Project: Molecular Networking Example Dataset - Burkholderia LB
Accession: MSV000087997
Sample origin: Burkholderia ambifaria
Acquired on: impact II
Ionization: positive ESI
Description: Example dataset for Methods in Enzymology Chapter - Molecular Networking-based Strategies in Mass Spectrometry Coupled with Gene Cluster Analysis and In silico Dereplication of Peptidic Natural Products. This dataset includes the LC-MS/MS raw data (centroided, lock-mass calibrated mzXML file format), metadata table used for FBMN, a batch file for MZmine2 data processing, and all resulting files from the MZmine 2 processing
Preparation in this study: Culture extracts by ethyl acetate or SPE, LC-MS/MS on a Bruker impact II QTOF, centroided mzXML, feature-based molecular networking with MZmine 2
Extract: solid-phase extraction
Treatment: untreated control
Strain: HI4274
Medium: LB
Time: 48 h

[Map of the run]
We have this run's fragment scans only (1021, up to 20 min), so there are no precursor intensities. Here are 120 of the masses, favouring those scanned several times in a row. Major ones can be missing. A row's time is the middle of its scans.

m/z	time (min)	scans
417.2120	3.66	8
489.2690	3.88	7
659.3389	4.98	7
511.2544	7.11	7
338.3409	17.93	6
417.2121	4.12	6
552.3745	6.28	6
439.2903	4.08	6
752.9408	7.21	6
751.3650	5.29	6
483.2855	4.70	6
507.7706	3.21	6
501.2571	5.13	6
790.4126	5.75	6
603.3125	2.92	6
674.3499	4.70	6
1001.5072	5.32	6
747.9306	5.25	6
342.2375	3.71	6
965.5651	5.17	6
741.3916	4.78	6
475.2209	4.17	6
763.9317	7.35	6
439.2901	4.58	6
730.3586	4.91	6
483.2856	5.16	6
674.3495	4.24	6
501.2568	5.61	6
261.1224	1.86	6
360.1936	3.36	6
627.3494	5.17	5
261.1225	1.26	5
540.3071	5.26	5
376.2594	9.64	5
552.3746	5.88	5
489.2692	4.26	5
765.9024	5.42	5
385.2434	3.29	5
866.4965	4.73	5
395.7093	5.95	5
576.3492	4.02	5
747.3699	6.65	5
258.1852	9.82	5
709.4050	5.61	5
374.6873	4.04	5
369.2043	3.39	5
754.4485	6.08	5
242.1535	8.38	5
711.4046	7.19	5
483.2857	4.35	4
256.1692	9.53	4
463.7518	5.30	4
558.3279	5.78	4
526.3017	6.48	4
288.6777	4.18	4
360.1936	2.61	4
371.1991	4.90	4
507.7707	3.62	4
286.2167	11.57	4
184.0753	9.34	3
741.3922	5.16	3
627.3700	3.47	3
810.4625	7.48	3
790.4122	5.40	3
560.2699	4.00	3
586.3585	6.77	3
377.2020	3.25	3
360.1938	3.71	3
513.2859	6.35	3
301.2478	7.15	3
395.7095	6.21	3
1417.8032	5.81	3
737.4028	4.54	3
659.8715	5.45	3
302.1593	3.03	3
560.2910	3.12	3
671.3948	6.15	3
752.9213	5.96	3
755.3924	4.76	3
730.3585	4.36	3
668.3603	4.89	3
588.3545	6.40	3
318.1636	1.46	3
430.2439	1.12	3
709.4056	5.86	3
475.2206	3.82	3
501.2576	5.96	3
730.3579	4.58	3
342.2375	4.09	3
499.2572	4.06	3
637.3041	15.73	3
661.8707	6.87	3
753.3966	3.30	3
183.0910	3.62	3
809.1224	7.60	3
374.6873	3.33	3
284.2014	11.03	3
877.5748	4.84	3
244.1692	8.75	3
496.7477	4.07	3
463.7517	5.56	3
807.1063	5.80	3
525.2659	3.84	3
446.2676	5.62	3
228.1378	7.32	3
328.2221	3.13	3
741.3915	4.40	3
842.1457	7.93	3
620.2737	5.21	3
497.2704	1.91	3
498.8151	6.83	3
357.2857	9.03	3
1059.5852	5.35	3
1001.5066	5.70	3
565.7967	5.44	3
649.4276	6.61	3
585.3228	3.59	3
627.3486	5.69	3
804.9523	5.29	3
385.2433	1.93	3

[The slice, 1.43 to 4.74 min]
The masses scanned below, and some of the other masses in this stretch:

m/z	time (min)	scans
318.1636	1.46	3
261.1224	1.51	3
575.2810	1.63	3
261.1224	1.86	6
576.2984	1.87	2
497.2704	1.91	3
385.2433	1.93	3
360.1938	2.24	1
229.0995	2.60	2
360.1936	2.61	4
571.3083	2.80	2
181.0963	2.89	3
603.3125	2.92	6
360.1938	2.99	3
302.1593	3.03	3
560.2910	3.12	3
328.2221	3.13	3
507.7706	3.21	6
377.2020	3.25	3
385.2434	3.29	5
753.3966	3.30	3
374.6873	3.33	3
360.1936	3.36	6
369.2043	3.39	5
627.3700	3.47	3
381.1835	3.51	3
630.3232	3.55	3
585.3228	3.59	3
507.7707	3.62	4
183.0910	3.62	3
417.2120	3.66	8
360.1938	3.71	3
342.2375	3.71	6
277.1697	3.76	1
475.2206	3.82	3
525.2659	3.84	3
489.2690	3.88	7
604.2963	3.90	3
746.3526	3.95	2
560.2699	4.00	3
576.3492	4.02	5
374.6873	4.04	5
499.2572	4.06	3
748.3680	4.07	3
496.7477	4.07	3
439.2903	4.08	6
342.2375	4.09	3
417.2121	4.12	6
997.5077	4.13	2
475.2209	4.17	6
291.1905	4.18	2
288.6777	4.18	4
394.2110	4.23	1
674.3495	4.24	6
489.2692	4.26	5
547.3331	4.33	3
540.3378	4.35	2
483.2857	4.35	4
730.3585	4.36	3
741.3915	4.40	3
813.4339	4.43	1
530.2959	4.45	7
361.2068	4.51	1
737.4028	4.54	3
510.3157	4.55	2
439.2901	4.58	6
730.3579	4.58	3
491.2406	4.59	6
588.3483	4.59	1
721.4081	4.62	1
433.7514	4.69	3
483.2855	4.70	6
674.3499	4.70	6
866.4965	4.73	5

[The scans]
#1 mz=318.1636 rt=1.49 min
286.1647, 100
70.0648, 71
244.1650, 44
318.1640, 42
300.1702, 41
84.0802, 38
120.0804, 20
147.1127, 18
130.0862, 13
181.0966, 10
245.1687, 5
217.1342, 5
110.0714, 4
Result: Mass differences fit C2H2O3 to 244.1650. By mass alone: 120.0804 C8H10N+, 84.0802 C5H10N+, 70.0648 C4H8N+. No formula scored well. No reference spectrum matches.

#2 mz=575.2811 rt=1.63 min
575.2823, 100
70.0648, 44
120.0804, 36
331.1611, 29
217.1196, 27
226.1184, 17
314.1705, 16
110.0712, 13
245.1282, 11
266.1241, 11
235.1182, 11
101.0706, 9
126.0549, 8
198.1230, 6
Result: [M+H]+ of C27H38N6O8; probably NC(=O)CCC(NC(=O)C1CCCN1C(=O)C1CCCN1C(=O)C(N)Cc1ccccc1)C(=O)NC(CO)C(=O)O or a near isomer. Confidence 0.74.
Assigned peaks:
70.0648 C4H8N+
101.0706 C4H9N2O+
110.0712 C5H8N3+
120.0804 C8H10N+
126.0549 C6H8NO2+
198.1230 C9H16N3O2+
217.1196 C10H13N6+
226.1184 C10H16N3O3+
245.1282 C14H17N2O2+
314.1705 C14H24N3O5+
331.1611 C13H23N4O6+
575.2823 C27H39N6O8+ (precursor)

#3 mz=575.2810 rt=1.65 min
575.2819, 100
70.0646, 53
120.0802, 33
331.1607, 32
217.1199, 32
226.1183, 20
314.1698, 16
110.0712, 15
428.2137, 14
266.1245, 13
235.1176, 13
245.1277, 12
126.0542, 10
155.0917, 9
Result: [M+H]+ of C27H38N6O8; probably NC(=O)CCC(NC(=O)C1CCCN1C(=O)C1CCCN1C(=O)C(N)Cc1ccccc1)C(=O)NC(CO)C(=O)O or a near isomer. Confidence 0.75.
Assigned peaks:
70.0646 C4H8N+
110.0712 C5H8N3+
120.0802 C8H10N+
126.0542 C6H8NO2+
155.0917 C6H11N4O+
226.1183 C10H16N3O3+
245.1277 C14H17N2O2+
314.1698 C14H24N3O5+
331.1607 C13H23N4O6+
575.2819 C27H39N6O8+ (precursor)

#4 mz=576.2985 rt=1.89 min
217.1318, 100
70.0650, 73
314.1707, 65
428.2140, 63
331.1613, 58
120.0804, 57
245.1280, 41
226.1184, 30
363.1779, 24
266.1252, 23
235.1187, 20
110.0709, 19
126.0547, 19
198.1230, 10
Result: By mass alone: 120.0804 C8H10N+, 70.0650 C4H8N+. No formula scored well. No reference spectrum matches.

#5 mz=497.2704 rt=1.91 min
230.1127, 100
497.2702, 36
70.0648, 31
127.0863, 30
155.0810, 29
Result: [M+H]+ of C22H36N6O7; a weak lead is CCC(C)C(NC(=O)C1CCCN1C(=O)CN)C(=O)N1CCCC1C(=O)NC(CC(N)=O)C(=O)O or something close to it. Confidence 0.52. Class: Polypeptides.
Assigned peaks:
70.0648 C4H8N+
127.0863 C6H11N2O+
155.0810 C7H11N2O2+
230.1127 C9H16N3O4+
497.2702 C22H37N6O7+ (precursor)
Ranked candidates for C22H36N6O7 [M+H]+:
CCC(C)C(NC(=O)C1CCCN1C(=O)CN)C(=O)N1CCCC1C(=O)NC(CC(N)=O)C(=O)O: 0.20
CC(C)CC(NC(=O)C1CCCN1C(=O)CN)C(=O)N1CCCC1C(=O)NC(CC(N)=O)C(=O)O (in silico): 0.06
other: 0.74

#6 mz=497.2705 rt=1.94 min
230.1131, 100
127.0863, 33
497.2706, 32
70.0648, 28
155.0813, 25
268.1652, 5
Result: [M+H]+ of C22H36N6O7; a weak lead is CCC(C)C(NC(=O)C1CCCN1C(=O)CN)C(=O)N1CCCC1C(=O)NC(CC(N)=O)C(=O)O or something close to it. Confidence 0.52.
Assigned peaks:
70.0648 C4H8N+
127.0863 C6H11N2O+
155.0813 C7H11N2O2+
230.1131 C9H16N3O4+
268.1652 C13H22N3O3+
497.2706 C22H37N6O7+ (precursor)
Ranked candidates for C22H36N6O7 [M+H]+:
CCC(C)C(NC(=O)C1CCCN1C(=O)CN)C(=O)N1CCCC1C(=O)NC(CC(N)=O)C(=O)O: 0.20
CC(C)CC(NC(=O)C1CCCN1C(=O)CN)C(=O)N1CCCC1C(=O)NC(CC(N)=O)C(=O)O (in silico): 0.06
other: 0.74

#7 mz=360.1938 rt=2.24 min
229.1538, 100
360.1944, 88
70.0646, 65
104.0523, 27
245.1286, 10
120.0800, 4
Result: Ion C16H30N3O4S+, likely [M+H]+ of C16H29N3O4S; structure open. This scan alone may not settle the call. Confidence 0.81.
Assigned peaks:
70.0646 C4H8N+
104.0523 C4H10NS+
120.0800 C8H10N+
229.1538 C11H21N2O3+
245.1286 C14H17N2O2+
360.1944 C16H30N3O4S+ (precursor)
Ranked candidates for C16H29N3O4S [M+H]+:
Met-Pro-Leu, CSCCC(N)C(=O)N1CCCC1C(=O)NC(CC(C)C)C(=O)O: 0.16
Met-Pro-Ile, CCC(C)C(NC(=O)C1CCCN1C(=O)C(N)CCSC)C(=O)O: 0.13
other: 0.71

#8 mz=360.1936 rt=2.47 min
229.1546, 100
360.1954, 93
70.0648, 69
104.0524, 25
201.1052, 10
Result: Ion C16H30N3O4S+, likely [M+H]+ of C16H29N3O4S; structure open. Confidence 0.88.
Assigned peaks:
70.0648 C4H8N+
104.0524 C4H10NS+
201.1052 C9H17N2OS+
229.1546 C11H21N2O3+
360.1954 C16H30N3O4S+ (precursor)
Ranked candidates for C16H29N3O4S [M+H]+:
Met-Pro-Leu, CSCCC(N)C(=O)N1CCCC1C(=O)NC(CC(C)C)C(=O)O: 0.20
Met-Pro-Ile, CCC(C)C(NC(=O)C1CCCN1C(=O)C(N)CCSC)C(=O)O: 0.17
other: 0.63

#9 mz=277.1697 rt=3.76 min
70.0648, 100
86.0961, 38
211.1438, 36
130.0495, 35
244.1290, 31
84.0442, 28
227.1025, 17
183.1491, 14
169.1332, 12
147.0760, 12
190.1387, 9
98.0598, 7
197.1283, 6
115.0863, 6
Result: By mass alone: 115.0863 C5H11N2O+, 86.0961 C5H12N+, 84.0442 C4H6NO+, 70.0648 C4H8N+. No formula scored well. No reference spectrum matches.

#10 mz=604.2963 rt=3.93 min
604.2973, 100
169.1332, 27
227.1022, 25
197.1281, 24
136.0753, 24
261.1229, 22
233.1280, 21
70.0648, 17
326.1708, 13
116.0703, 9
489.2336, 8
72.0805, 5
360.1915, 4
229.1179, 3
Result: [M+H]+ of C29H41N5O9; probably beta-casochemotide-1, CC(C)C(NC(=O)C1CCCN1C(=O)C(N)Cc1ccc(O)cc1)C(=O)NC(CCC(=O)O)C(=O)N1CCCC1C(=O)O or a near isomer. Confidence 0.78.
Assigned peaks:
70.0648 C4H8N+
72.0805 C4H10N+
116.0703 C5H10NO2+
136.0753 C8H10NO+
169.1332 C9H17N2O+
197.1281 C10H17N2O2+
227.1022 C10H15N2O4+
229.1179 C10H17N2O4+
233.1280 C13H17N2O2+
261.1229 C14H17N2O3+
326.1708 C15H24N3O5+
360.1915 C19H26N3O4+
489.2336 C24H33N4O7+
604.2973 C29H42N5O9+ (precursor)

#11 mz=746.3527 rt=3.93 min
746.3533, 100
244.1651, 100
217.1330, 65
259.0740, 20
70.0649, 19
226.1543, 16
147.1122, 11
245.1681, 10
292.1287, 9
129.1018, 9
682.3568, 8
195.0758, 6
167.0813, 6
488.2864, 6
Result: Ion C35H52N7O9S+, likely [M+H]+ of C35H51N7O9S; structure open. Confidence 0.88. Class: Polypeptides.
Assigned peaks:
70.0649 C4H8N+
129.1018 C6H13N2O+
147.1122 C6H15N2O2+
167.0813 C8H11N2O2+
195.0758 C9H11N2O3+
217.1330 C13H17N2O+
226.1543 C11H20N3O2+
244.1651 C11H22N3O3+
746.3533 C35H52N7O9S+ (precursor)
Ranked candidates for C35H51N7O9S [M+H]+:
CS(=O)CCC(NC(=O)C1CCC(=O)N1)C(=O)N1CCCC1C(=O)NC(Cc1ccccc1)C(=O)N1CCCC1C(=O)NC(CCCCN)C(=O)O (in silico): 0.20
other: 0.80

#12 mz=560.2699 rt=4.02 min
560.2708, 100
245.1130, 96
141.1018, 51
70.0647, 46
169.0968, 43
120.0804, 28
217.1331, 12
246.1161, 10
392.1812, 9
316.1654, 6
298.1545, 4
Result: [M+H]+ of C27H37N5O8; probably CC(N)C(=O)N1CCCC1C(=O)NC(Cc1ccccc1)C(=O)N1CCCC1C(=O)NC(CCC(=O)O)C(=O)O or a near isomer. Confidence 0.77.
Assigned peaks:
70.0647 C4H8N+
120.0804 C8H10N+
141.1018 C7H13N2O+
169.0968 C8H13N2O2+
217.1331 C13H17N2O+
245.1130 C10H17N2O5+
298.1545 C17H20N3O2+
316.1654 C17H22N3O3+
392.1812 C19H26N3O6+
560.2708 C27H38N5O8+ (precursor)

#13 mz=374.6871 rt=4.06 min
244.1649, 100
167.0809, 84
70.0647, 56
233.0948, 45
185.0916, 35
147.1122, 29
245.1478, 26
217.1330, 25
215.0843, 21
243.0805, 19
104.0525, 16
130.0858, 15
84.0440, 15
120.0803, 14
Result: By mass alone: 120.0803 C8H10N+, 84.0440 C4H6NO+, 70.0647 C4H8N+. No formula scored well. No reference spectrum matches.

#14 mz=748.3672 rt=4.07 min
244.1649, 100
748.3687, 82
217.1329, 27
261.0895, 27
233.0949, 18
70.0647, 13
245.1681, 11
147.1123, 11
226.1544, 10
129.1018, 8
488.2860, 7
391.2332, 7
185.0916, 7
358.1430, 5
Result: [M+H]+ of C35H53N7O9S; probably CSCCC(NC(=O)C(N)CCC(=O)O)C(=O)N1CCCC1C(=O)NC(Cc1ccccc1)C(=O)N1CCCC1C(=O)NC(CCCCN)C(=O)O or a near isomer. Confidence 0.76. Class: Polypeptides.
Assigned peaks:
70.0647 C4H8N+
129.1018 C6H13N2O+
147.1123 C6H15N2O2+
185.0916 C8H13N2O3+
217.1329 C13H17N2O+
226.1544 C11H20N3O2+
244.1649 C11H22N3O3+
748.3687 C35H54N7O9S+ (precursor)

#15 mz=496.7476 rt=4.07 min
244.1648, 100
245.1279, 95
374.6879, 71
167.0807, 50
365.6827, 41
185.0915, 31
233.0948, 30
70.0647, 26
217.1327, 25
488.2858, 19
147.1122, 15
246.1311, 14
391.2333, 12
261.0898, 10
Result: By mass alone: 70.0647 C4H8N+. No formula scored well. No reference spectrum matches.

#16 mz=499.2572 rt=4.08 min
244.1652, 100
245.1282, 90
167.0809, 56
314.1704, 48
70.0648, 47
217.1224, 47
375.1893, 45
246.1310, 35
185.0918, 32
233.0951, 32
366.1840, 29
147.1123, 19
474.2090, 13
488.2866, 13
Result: By mass alone: 70.0648 C4H8N+. No formula scored well. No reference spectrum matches.

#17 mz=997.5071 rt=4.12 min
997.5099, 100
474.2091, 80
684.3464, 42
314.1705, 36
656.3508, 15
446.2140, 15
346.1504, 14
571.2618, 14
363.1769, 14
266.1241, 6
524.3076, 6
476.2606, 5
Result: Ion C46H69N12O13+, likely [M+H]+ of C46H68N12O13; structure open. Confidence 0.73.
Ranked candidates for C46H68N12O13 [M+H]+:
CC(C)CC(NC(=O)C1CCCN1C(=O)C(CCC(N)=O)NC(=O)C(Cc1cnc[nH]1)NC(=O)C1CCCN1C(=O)C1CCC(=O)N1)C(=O)N1CCCC1C(=O)N1CCCC1C(=O)NC(C(=O)O)C(C)O (in silico): 0.08
CCC(C)C(NC(=O)C1CCCN1C(=O)C(CCC(N)=O)NC(=O)C(Cc1cnc[nH]1)NC(=O)C1CCCN1C(=O)C1CCC(=O)N1)C(=O)N1CCCC1C(=O)N1CCCC1C(=O)NC(C(=O)O)C(C)O (in silico): 0.03
other: 0.89

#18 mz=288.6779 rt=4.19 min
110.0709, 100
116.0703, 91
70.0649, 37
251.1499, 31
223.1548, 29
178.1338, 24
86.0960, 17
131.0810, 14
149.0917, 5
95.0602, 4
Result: By mass alone: 86.0960 C5H12N+, 70.0649 C4H8N+. No formula scored well. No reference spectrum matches.

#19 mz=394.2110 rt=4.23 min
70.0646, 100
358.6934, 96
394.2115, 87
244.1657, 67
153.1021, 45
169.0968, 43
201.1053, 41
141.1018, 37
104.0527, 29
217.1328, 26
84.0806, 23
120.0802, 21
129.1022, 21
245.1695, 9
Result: By mass alone: 120.0802 C8H10N+, 84.0806 C5H10N+, 70.0646 C4H8N+. No formula scored well. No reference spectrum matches.

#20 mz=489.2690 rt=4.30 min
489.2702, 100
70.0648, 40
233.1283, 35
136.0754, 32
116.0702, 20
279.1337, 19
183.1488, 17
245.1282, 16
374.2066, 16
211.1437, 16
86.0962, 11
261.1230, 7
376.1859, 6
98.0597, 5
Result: [M+H]+ of C25H36N4O6; a weak lead is CC(C)CC(N)C(=O)N1CCCC1C(=O)NC(Cc1ccc(O)cc1)C(=O)N1CCCC1C(=O)O or something close to it. Confidence 0.66.
Assigned peaks:
70.0648 C4H8N+
86.0962 C5H12N+
98.0597 C5H8NO+
116.0702 C5H10NO2+
136.0754 C8H10NO+
183.1488 C10H19N2O+
211.1437 C11H19N2O2+
233.1283 C13H17N2O2+
245.1282 C14H17N2O2+
261.1230 C14H17N2O3+
279.1337 C14H19N2O4+
374.2066 C20H28N3O4+
376.1859 C19H26N3O5+
489.2702 C25H37N4O6+ (precursor)

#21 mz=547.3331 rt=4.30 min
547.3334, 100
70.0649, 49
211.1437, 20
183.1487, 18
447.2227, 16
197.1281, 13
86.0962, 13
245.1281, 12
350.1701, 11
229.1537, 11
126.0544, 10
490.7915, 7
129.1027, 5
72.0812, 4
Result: By mass alone: 129.1027 C6H13N2O+, 86.0962 C5H12N+, 72.0812 C4H10N+, 70.0649 C4H8N+. No formula scored well. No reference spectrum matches.

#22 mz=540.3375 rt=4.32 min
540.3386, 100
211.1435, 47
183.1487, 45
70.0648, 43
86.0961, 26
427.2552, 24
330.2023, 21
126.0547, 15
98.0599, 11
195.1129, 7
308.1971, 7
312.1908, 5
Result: [M+H]+ of C26H45N5O7; a weak lead is CCC(C)C(N)C(=O)N1CCCC1C(=O)N1CCCC1C(=O)NC(CC(C)C)C(=O)NC(C(=O)O)C(C)O or something close to it. Confidence 0.52.
Assigned peaks:
70.0648 C4H8N+
86.0961 C5H12N+
98.0599 C5H8NO+
126.0547 C6H8NO2+
183.1487 C10H19N2O+
195.1129 C10H15N2O2+
211.1435 C11H19N2O2+
308.1971 C16H26N3O3+
312.1908 C15H26N3O4+
330.2023 C15H28N3O5+
540.3386 C26H46N5O7+ (precursor)
Ranked candidates for C26H45N5O7 [M+H]+:
CCC(C)C(N)C(=O)N1CCCC1C(=O)N1CCCC1C(=O)NC(CC(C)C)C(=O)NC(C(=O)O)C(C)O: 0.28
CCC(C)C(N)C(=O)N1CCCC1C(=O)N1CCCC1C(=O)NC(C(=O)NC(C(=O)O)C(C)O)C(C)CC (in silico): 0.03
CC(C)CC(N)C(=O)N1CCCC1C(=O)N1CCCC1C(=O)NC(CC(C)C)C(=O)NC(C(=O)O)C(C)O (in silico): 0.03
other: 0.66

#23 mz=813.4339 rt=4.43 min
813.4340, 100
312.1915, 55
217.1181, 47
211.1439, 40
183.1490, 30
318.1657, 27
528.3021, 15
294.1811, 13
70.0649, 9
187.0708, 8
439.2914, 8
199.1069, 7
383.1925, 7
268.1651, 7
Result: Tentative composition C36H61N8O13+. Confidence 0.69.
Assigned peaks:
70.0649 C4H8N+
183.1490 C10H19N2O+
199.1069 C9H15N2O3+
211.1439 C11H19N2O2+
268.1651 C13H22N3O3+
294.1811 C15H24N3O3+
813.4340 C36H61N8O13+ (precursor)

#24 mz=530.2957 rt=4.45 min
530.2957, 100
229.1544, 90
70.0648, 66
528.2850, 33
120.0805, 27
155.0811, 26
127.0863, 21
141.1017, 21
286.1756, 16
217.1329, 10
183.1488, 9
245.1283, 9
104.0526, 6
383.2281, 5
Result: [M+H]+ of C27H39N5O6; a weak lead is CCC(C)C(NC(=O)C1CCCN1C(=O)CNC(=O)C1CCCN1C(=O)C(N)Cc1ccccc1)C(=O)O or something close to it. Confidence 0.52.
Assigned peaks:
70.0648 C4H8N+
120.0805 C8H10N+
127.0863 C6H11N2O+
141.1017 C7H13N2O+
155.0811 C7H11N2O2+
183.1488 C10H19N2O+
217.1329 C13H17N2O+
229.1544 C11H21N2O3+
245.1283 C14H17N2O2+
286.1756 C13H24N3O4+
383.2281 C18H31N4O5+
530.2957 C27H40N5O6+ (precursor)
Ranked candidates for C27H39N5O6 [M+H]+:
CCC(C)C(NC(=O)C1CCCN1C(=O)CNC(=O)C1CCCN1C(=O)C(N)Cc1ccccc1)C(=O)O: 0.26
CC(C)CC(NC(=O)C1CCCN1C(=O)CNC(=O)C1CCCN1C(=O)C(N)Cc1ccccc1)C(=O)O (in silico): 0.06
other: 0.68

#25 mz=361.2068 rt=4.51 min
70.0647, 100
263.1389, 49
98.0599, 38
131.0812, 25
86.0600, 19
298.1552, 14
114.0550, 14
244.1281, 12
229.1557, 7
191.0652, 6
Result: Tentative composition C15H29N4O6+. This spectrum alone may not be enough to confirm it. Confidence 0.74.
Assigned peaks:
70.0647 C4H8N+
86.0600 C4H8NO+
98.0599 C5H8NO+
114.0550 C5H8NO2+
131.0812 C5H11N2O2+
191.0652 C6H11N2O5+
229.1557 C11H21N2O3+
244.1281 C10H18N3O4+
263.1389 C14H19N2O3+
Ranked candidates for C15H28N4O6 [M+H]+:
Lys-Val-Asp, CC(C)C(NC(=O)C(N)CCCCN)C(=O)NC(CC(=O)O)C(=O)O: 0.11
other: 0.89

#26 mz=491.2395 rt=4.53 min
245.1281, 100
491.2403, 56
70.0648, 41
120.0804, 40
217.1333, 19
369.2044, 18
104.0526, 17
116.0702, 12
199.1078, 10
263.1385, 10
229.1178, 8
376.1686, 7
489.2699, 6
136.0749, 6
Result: By mass alone: 120.0804 C8H10N+, 116.0702 C5H10NO2+, 70.0648 C4H8N+. No formula scored well. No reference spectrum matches.

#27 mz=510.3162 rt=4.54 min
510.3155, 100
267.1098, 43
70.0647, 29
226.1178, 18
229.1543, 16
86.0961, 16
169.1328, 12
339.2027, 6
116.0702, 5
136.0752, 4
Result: By mass alone: 116.0702 C5H10NO2+, 86.0961 C5H12N+, 70.0647 C4H8N+. No formula scored well. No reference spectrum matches.

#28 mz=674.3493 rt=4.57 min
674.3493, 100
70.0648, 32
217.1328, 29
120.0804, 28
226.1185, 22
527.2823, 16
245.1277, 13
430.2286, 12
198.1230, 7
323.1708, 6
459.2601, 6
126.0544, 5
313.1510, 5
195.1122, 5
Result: [M+H]+ of C32H47N7O9; probably CC(C)C(NC(=O)C(CO)NC(=O)C(CCC(N)=O)NC(=O)C1CCCN1C(=O)C1CCCN1C(=O)C(N)Cc1ccccc1)C(=O)O or a near isomer. Confidence 0.75.
Assigned peaks:
70.0648 C4H8N+
120.0804 C8H10N+
126.0544 C6H8NO2+
195.1122 C10H15N2O2+
198.1230 C9H16N3O2+
217.1328 C13H17N2O+
226.1185 C10H16N3O3+
245.1277 C14H17N2O2+
430.2286 C18H32N5O7+
674.3493 C32H48N7O9+ (precursor)

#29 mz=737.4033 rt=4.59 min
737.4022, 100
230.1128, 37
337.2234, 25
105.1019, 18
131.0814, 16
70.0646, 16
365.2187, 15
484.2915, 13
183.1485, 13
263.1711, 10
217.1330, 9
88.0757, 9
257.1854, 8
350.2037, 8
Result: By mass alone: 105.1019 C4H13N2O+, 88.0757 C4H10NO+, 70.0646 C4H8N+. No formula scored well. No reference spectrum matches.

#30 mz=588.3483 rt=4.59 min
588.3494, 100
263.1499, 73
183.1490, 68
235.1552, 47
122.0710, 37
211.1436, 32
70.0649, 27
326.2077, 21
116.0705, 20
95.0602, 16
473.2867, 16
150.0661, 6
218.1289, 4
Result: Tentative composition C29H46N7O6+. This scan alone may not settle the call. Confidence 0.69.
Assigned peaks:
70.0649 C4H8N+
95.0602 C5H7N2+
116.0705 C5H10NO2+
122.0710 C6H8N3+
150.0661 C7H8N3O+
183.1490 C10H19N2O+
211.1436 C11H19N2O2+
218.1289 C12H16N3O+
588.3494 C29H46N7O6+ (precursor)

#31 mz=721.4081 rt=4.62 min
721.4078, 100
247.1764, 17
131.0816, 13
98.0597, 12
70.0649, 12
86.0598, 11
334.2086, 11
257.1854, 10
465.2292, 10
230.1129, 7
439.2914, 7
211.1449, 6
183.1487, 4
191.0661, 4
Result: By mass alone: 86.0598 C4H8NO+, 70.0649 C4H8N+. No formula scored well. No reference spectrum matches.

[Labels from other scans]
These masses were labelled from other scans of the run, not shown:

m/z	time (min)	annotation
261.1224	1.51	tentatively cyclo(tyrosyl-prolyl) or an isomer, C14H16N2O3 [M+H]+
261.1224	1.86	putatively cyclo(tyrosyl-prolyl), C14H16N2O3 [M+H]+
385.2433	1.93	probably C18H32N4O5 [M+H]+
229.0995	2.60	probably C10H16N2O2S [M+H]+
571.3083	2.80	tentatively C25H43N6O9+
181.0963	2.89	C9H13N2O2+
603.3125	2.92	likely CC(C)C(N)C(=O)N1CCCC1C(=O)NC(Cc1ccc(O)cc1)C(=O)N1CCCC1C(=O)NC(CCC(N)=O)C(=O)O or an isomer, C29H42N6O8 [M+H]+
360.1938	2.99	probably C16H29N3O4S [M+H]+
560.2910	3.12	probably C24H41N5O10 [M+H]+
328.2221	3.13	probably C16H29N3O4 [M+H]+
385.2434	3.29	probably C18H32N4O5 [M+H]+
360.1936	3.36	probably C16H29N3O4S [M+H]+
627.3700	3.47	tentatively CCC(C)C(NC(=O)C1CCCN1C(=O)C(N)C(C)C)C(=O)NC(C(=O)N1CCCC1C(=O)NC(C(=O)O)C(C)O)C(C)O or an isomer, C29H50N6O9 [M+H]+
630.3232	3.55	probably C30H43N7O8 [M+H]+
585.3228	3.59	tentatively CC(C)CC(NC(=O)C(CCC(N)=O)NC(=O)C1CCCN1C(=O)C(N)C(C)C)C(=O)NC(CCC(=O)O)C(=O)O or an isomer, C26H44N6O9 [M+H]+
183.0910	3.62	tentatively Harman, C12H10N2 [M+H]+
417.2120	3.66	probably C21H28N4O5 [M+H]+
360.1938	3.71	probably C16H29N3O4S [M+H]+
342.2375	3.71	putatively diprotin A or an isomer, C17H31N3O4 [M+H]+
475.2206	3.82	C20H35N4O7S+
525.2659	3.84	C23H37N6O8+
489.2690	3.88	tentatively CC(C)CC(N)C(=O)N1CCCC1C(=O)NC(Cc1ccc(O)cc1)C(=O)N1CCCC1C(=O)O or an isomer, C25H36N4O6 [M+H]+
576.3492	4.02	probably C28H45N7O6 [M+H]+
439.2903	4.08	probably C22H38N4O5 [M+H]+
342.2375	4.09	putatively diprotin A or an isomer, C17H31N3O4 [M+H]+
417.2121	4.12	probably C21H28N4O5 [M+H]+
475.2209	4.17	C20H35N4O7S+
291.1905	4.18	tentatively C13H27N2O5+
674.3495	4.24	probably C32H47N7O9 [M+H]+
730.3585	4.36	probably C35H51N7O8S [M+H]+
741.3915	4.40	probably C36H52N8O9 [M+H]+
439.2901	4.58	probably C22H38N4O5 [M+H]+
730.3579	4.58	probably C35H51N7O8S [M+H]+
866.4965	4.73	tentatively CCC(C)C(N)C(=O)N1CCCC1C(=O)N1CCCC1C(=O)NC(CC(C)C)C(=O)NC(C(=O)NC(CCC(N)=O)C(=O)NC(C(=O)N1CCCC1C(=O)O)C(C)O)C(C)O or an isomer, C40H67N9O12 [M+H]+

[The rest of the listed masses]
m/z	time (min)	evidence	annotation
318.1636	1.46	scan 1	unknown
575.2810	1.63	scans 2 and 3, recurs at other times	likely NC(=O)CCC(NC(=O)C1CCCN1C(=O)C1CCCN1C(=O)C(N)Cc1ccccc1)C(=O)NC(CO)C(=O)O or an isomer, C27H38N6O8 [M+H]+ (perhaps background, or a peak's tail)
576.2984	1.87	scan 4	unknown
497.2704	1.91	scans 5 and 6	tentatively CCC(C)C(NC(=O)C1CCCN1C(=O)CN)C(=O)N1CCCC1C(=O)NC(CC(N)=O)C(=O)O or an isomer, C22H36N6O7 [M+H]+
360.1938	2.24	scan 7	probably C16H29N3O4S [M+H]+
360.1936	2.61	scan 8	probably C16H29N3O4S [M+H]+
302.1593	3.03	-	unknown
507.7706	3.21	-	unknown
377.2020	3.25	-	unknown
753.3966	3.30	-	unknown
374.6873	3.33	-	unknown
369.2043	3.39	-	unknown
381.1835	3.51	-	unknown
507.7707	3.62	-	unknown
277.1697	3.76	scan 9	unknown
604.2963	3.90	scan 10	likely beta-casochemotide-1 or an isomer, C29H41N5O9 [M+H]+
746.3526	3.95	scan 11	probably C35H51N7O9S [M+H]+
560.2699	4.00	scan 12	likely CC(N)C(=O)N1CCCC1C(=O)NC(Cc1ccccc1)C(=O)N1CCCC1C(=O)NC(CCC(=O)O)C(=O)O or an isomer, C27H37N5O8 [M+H]+
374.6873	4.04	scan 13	unknown
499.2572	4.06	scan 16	unknown
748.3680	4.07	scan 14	likely CSCCC(NC(=O)C(N)CCC(=O)O)C(=O)N1CCCC1C(=O)NC(Cc1ccccc1)C(=O)N1CCCC1C(=O)NC(CCCCN)C(=O)O or an isomer, C35H53N7O9S [M+H]+
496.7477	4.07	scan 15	unknown
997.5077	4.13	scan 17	probably C46H68N12O13 [M+H]+
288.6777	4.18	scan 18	unknown
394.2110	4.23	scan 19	unknown
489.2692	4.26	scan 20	tentatively CC(C)CC(N)C(=O)N1CCCC1C(=O)NC(Cc1ccc(O)cc1)C(=O)N1CCCC1C(=O)O or an isomer, C25H36N4O6 [M+H]+
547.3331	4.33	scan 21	unknown
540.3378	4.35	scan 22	tentatively CCC(C)C(N)C(=O)N1CCCC1C(=O)N1CCCC1C(=O)NC(CC(C)C)C(=O)NC(C(=O)O)C(C)O or an isomer, C26H45N5O7 [M+H]+
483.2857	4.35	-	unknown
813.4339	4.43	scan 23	tentatively C36H61N8O13+
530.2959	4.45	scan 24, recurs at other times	tentatively CCC(C)C(NC(=O)C1CCCN1C(=O)CNC(=O)C1CCCN1C(=O)C(N)Cc1ccccc1)C(=O)O or an isomer, C27H39N5O6 [M+H]+ (perhaps background, or a peak's tail)
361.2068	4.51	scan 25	tentatively C15H29N4O6+
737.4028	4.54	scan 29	unknown
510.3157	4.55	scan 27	unknown
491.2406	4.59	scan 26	unknown
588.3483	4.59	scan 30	tentatively C29H46N7O6+
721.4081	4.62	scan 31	unknown
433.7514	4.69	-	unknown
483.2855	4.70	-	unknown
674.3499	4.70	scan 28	likely CC(C)C(NC(=O)C(CO)NC(=O)C(CCC(N)=O)NC(=O)C1CCCN1C(=O)C1CCCN1C(=O)C(N)Cc1ccccc1)C(=O)O or an isomer, C32H47N7O9 [M+H]+